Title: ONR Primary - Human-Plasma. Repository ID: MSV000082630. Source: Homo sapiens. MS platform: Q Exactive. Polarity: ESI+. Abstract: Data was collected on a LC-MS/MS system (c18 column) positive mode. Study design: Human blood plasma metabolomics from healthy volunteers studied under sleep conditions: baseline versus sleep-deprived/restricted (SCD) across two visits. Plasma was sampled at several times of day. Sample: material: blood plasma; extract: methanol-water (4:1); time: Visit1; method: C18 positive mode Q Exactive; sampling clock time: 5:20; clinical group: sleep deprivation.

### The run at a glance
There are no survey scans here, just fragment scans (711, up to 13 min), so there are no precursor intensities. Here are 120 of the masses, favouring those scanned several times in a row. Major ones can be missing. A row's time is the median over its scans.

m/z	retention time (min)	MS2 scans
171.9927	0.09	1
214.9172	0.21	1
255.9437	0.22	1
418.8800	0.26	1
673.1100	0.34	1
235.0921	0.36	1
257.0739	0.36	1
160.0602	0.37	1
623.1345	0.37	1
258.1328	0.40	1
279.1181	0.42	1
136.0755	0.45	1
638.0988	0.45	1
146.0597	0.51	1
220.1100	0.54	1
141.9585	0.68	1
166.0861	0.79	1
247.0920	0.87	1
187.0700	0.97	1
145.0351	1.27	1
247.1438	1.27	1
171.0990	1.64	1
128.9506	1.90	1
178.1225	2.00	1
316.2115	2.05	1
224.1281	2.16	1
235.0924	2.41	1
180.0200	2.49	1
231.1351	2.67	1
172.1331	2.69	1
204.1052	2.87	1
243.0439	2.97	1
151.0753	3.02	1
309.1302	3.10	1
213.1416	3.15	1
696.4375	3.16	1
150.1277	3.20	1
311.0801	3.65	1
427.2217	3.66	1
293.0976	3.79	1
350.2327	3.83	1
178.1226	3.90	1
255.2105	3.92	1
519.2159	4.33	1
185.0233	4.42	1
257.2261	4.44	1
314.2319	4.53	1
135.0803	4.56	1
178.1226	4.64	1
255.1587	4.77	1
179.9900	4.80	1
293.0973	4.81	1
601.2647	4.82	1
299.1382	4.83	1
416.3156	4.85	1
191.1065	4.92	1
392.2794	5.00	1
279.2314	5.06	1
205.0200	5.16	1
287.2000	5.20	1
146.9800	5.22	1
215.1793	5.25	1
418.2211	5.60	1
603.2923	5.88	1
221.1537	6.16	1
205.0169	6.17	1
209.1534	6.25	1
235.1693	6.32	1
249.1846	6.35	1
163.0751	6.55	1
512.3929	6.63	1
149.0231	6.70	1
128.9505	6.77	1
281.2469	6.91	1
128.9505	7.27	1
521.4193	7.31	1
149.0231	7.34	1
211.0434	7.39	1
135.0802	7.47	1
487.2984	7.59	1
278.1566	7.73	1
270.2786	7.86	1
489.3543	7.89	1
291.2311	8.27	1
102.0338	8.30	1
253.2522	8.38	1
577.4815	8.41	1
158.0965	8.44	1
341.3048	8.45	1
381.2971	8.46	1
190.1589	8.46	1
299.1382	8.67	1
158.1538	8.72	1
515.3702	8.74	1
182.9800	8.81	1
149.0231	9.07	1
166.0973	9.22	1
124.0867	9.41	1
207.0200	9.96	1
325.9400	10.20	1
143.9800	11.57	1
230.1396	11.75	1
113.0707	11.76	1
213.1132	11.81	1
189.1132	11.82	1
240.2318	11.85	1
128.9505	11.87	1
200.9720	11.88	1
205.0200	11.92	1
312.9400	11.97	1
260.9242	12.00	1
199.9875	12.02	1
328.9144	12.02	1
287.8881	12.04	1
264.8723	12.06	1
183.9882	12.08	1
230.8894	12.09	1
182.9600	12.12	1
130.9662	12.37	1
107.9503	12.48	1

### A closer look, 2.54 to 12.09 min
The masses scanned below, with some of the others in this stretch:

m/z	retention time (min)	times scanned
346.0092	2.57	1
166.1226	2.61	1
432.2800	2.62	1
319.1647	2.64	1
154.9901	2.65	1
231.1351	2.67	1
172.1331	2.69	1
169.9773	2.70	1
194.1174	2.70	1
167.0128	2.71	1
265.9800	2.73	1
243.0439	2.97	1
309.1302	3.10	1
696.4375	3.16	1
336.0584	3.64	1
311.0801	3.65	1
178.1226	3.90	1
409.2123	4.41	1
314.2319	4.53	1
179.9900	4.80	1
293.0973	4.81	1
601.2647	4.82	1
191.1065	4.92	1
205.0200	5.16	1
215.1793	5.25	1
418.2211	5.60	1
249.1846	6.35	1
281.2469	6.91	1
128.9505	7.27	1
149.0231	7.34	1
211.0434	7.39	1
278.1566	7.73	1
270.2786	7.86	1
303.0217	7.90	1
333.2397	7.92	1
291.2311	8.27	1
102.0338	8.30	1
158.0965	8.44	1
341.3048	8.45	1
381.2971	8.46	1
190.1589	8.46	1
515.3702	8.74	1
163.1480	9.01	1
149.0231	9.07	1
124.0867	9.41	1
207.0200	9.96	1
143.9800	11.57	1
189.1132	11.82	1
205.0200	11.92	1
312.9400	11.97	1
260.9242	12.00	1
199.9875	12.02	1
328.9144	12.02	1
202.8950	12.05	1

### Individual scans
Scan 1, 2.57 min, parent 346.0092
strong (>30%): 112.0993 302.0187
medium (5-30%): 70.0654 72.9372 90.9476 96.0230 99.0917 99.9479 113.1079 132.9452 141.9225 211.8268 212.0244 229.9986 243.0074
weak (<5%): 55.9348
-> Neutral losses: CO2 to 302.0187. Fragments with one fitting formula: 99.0917 C5H11N2+, 70.0654 C4H8N+. Often a marker: 70.0654 (proline immonium); isomers are possible.

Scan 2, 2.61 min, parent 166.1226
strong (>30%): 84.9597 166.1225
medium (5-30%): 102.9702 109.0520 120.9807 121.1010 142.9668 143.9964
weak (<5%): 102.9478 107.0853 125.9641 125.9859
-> Tentative composition C10H16NO+. Some main peaks are unassigned, so the spectrum may be mixed.

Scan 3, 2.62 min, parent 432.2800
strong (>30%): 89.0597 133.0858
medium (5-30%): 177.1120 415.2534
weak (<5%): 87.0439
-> Likely Nonaethylene glycol, OCCOCCOCCOCCOCCOCCOCCOCCOCCO (C18H38O10, [M+NH4]+). Confidence 0.88. Likely class: Organooxygen compounds.
Annotated peaks:
415.2534 C18H39O10+
177.1120 C8H17O4+
133.0858 C6H13O3+
89.0597 C4H9O2+
87.0439 C4H7O2+
Structure candidates for C18H38O10 [M+NH4]+, most likely first:
Nonaethylene glycol, OCCOCCOCCOCCOCCOCCOCCOCCOCCO, p=0.88
none of these, p=0.12

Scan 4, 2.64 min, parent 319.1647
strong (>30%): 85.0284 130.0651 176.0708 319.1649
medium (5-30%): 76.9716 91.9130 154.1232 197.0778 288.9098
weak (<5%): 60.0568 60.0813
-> [M+H]+ of C17H22N2O4; best candidate, uncertain: C[N+](C)(C)CC(CC(=O)[O-])OC(=O)Cc1c[nH]c2ccccc12. Confidence 0.70.
Annotated peaks:
319.1649 precursor
176.0708 C10H10NO2+
154.1232 C9H16NO+
130.0651 C9H8N+
85.0284 C4H5O2+
60.0813 C3H10N+
Structure candidates for C17H22N2O4 [M+H]+, most likely first:
C[N+](C)(C)CC(CC(=O)[O-])OC(=O)Cc1c[nH]c2ccccc12, p=0.70
none of these, p=0.30

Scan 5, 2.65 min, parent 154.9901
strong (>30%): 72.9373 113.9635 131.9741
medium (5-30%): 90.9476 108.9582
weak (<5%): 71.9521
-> Likely inorganic or metal-containing ion. Confidence 0.80.

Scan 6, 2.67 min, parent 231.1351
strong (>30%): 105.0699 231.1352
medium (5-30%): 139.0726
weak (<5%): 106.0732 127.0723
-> [M+H]+ of C11H14N6; best candidate, uncertain: 2-N-[(2-methylphenyl)methyl]-1,3,5-triazine-2,4,6-triamine, Cc1ccccc1CNc1nc(N)nc(N)n1. Confidence 0.51. Likely class: Benzene and substituted derivatives.
Structure candidates for C11H14N6 [M+H]+, most likely first:
2-N-[(2-methylphenyl)methyl]-1,3,5-triazine-2,4,6-triamine, Cc1ccccc1CNc1nc(N)nc(N)n1, p=0.51
2-N-[(4-methylphenyl)methyl]-1,3,5-triazine-2,4,6-triamine, Cc1ccc(CNc2nc(N)nc(N)n2)cc1, p=0.04
none of these, p=0.45

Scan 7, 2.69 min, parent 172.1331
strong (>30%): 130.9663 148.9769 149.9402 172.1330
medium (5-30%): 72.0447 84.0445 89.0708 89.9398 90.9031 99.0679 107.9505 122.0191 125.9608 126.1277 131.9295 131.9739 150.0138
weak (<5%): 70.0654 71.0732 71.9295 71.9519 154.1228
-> Ion C9H18NO2+, likely [M+H]+ of C9H17NO2; structure open. Some main peaks are unassigned, so the spectrum may be mixed.

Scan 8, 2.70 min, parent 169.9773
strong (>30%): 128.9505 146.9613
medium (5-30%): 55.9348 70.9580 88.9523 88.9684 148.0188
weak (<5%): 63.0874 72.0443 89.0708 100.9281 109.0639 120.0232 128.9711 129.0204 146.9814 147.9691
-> Likely inorganic or metal-containing ion. Confidence 0.80.

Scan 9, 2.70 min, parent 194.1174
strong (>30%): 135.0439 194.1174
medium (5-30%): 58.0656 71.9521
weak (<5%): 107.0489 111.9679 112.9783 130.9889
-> [M]+ of C11H16NO2; a weak lead is (4-carboxyphenyl)methyl-trimethylazanium, C[N+](C)(C)Cc1ccc(C(=O)O)cc1 or something close to it. Confidence 0.52.
Annotated peaks:
194.1174 precursor
135.0439 C8H7O2+
107.0489 C7H7O+
58.0656 C3H8N+
Structure candidates for C11H16NO2 [M]+, most likely first:
(4-carboxyphenyl)methyl-trimethylazanium, C[N+](C)(C)Cc1ccc(C(=O)O)cc1, p=0.39
(3-carboxyphenyl)methyl-trimethylazanium, C[N+](C)(C)Cc1cccc(C(=O)O)c1, p=0.06
none of these, p=0.55

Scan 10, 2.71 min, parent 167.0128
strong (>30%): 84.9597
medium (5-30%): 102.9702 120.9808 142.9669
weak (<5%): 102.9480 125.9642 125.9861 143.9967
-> Likely inorganic or metal-containing ion. Confidence 0.80.

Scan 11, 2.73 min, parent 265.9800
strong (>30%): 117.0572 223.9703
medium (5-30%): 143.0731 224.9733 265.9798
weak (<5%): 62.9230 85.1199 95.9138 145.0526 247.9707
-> Ion C11H9BrNO2+, likely [M+H]+ of C11H8BrNO2; structure open. Confidence 0.72.
Annotated peaks:
265.9798 precursor
247.9707 C11H7BrNO+
223.9703 C9H7BrNO+
143.0731 C10H9N+•
117.0572 C8H7N+•

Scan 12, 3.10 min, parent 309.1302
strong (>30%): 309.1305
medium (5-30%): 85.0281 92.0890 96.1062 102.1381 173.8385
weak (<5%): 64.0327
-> [M+H]+ of C12H16N6O4; best candidate, uncertain: NECA, CCNC(=O)C1OC(n2cnc3c(N)ncnc32)C(O)C1O.

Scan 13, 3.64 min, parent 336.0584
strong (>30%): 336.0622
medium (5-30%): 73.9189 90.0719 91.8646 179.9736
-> Likely inorganic or metal-containing ion. Confidence 0.65.

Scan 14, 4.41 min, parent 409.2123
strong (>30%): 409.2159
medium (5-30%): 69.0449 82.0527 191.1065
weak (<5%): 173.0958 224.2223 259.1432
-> Fragments with one fitting formula: 69.0449 C3H5N2+. Ranked ion formulas (unconfirmed): C24H29N2O4+, score 0.39.

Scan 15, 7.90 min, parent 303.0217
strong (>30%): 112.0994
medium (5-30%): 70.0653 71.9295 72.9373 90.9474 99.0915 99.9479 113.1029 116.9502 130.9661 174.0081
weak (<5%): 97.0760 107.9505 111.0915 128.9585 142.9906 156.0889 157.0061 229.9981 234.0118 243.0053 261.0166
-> Fragments with one fitting formula: 99.0915 C5H11N2+, 70.0653 C4H8N+. Often a marker: 70.0653 (proline immonium); isomers are possible.

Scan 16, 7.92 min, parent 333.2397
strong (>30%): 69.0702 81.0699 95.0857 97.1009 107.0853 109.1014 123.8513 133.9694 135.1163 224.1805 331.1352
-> Tentative composition C19H34NaO3+. Another ion of the same compound would help confirm this. Confidence 0.78.
Annotated peaks:
135.1163 C10H15+
109.1014 C8H13+
107.0853 C8H11+
97.1009 C7H13+
95.0857 C7H11+
81.0699 C6H9+
69.0702 C5H9+

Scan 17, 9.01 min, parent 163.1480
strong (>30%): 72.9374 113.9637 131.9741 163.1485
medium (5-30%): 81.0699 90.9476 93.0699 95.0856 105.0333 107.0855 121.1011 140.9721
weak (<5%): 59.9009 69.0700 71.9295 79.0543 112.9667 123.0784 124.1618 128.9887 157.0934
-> The ion is C12H19+. A better scan would help confirm this. Some main peaks are unassigned, so the spectrum may be mixed.

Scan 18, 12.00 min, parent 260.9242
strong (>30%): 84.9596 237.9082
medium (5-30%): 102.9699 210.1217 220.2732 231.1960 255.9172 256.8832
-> Likely inorganic or metal-containing ion. Confidence 0.80.

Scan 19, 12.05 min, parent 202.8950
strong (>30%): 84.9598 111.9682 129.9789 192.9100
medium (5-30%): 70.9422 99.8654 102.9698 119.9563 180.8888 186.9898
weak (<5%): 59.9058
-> Likely inorganic or metal-containing ion. Confidence 0.80.

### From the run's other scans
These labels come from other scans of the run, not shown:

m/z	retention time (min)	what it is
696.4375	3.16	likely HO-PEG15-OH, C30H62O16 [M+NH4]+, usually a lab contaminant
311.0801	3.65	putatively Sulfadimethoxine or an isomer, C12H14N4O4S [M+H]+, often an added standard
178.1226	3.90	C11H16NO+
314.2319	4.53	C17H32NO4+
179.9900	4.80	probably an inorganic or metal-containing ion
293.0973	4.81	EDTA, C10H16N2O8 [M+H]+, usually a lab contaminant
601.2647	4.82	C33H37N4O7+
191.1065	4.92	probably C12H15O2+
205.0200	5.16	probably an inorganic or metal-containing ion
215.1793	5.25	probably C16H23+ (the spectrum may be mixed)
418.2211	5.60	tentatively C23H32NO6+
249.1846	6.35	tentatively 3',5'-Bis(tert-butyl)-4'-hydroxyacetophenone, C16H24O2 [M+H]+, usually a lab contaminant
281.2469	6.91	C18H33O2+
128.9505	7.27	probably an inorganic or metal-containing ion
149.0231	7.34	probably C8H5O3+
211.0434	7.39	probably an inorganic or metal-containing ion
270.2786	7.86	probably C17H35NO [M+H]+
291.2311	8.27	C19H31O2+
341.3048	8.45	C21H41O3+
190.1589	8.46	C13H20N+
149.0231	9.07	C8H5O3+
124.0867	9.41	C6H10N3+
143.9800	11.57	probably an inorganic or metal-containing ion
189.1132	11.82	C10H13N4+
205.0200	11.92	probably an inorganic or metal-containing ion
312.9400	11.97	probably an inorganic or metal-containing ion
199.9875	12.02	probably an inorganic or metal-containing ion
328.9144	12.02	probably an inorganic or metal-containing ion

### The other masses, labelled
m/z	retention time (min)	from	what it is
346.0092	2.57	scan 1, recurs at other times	no label (perhaps background, or a peak's tail)
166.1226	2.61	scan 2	tentatively C10H16NO+ (the spectrum may be mixed)
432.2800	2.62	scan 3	likely Nonaethylene glycol, C18H38O10 [M+NH4]+, usually a lab contaminant
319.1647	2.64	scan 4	tentatively C[N+](C)(C)CC(CC(=O)[O-])OC(=O)Cc1c[nH]c2ccccc12, C17H22N2O4 [M+H]+
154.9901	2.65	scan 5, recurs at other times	probably an inorganic or metal-containing ion (perhaps background, or a peak's tail)
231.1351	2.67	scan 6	tentatively 2-N-[(2-methylphenyl)methyl]-1,3,5-triazine-2,4,6-triamine, C11H14N6 [M+H]+
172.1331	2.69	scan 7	probably C9H17NO2 [M+H]+ (the spectrum may be mixed)
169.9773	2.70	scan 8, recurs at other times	probably an inorganic or metal-containing ion (perhaps background, or a peak's tail)
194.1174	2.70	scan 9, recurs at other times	tentatively (4-carboxyphenyl)methyl-trimethylazanium or an isomer, C11H16NO2 [M]+, usually a lab contaminant (perhaps background, or a peak's tail)
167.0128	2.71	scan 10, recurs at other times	probably an inorganic or metal-containing ion (perhaps background, or a peak's tail)
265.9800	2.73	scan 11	probably C11H8BrNO2 [M+H]+
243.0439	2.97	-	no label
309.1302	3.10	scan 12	tentatively NECA, C12H16N6O4 [M+H]+
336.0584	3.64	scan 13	probably an inorganic or metal-containing ion
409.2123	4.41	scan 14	no label
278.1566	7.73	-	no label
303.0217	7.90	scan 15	no label
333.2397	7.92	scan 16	tentatively C19H34NaO3+
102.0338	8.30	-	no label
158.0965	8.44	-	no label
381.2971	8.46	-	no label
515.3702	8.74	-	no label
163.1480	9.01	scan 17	probably C12H19+ (the spectrum may be mixed)
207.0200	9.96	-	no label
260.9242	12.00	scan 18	probably an inorganic or metal-containing ion
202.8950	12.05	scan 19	probably an inorganic or metal-containing ion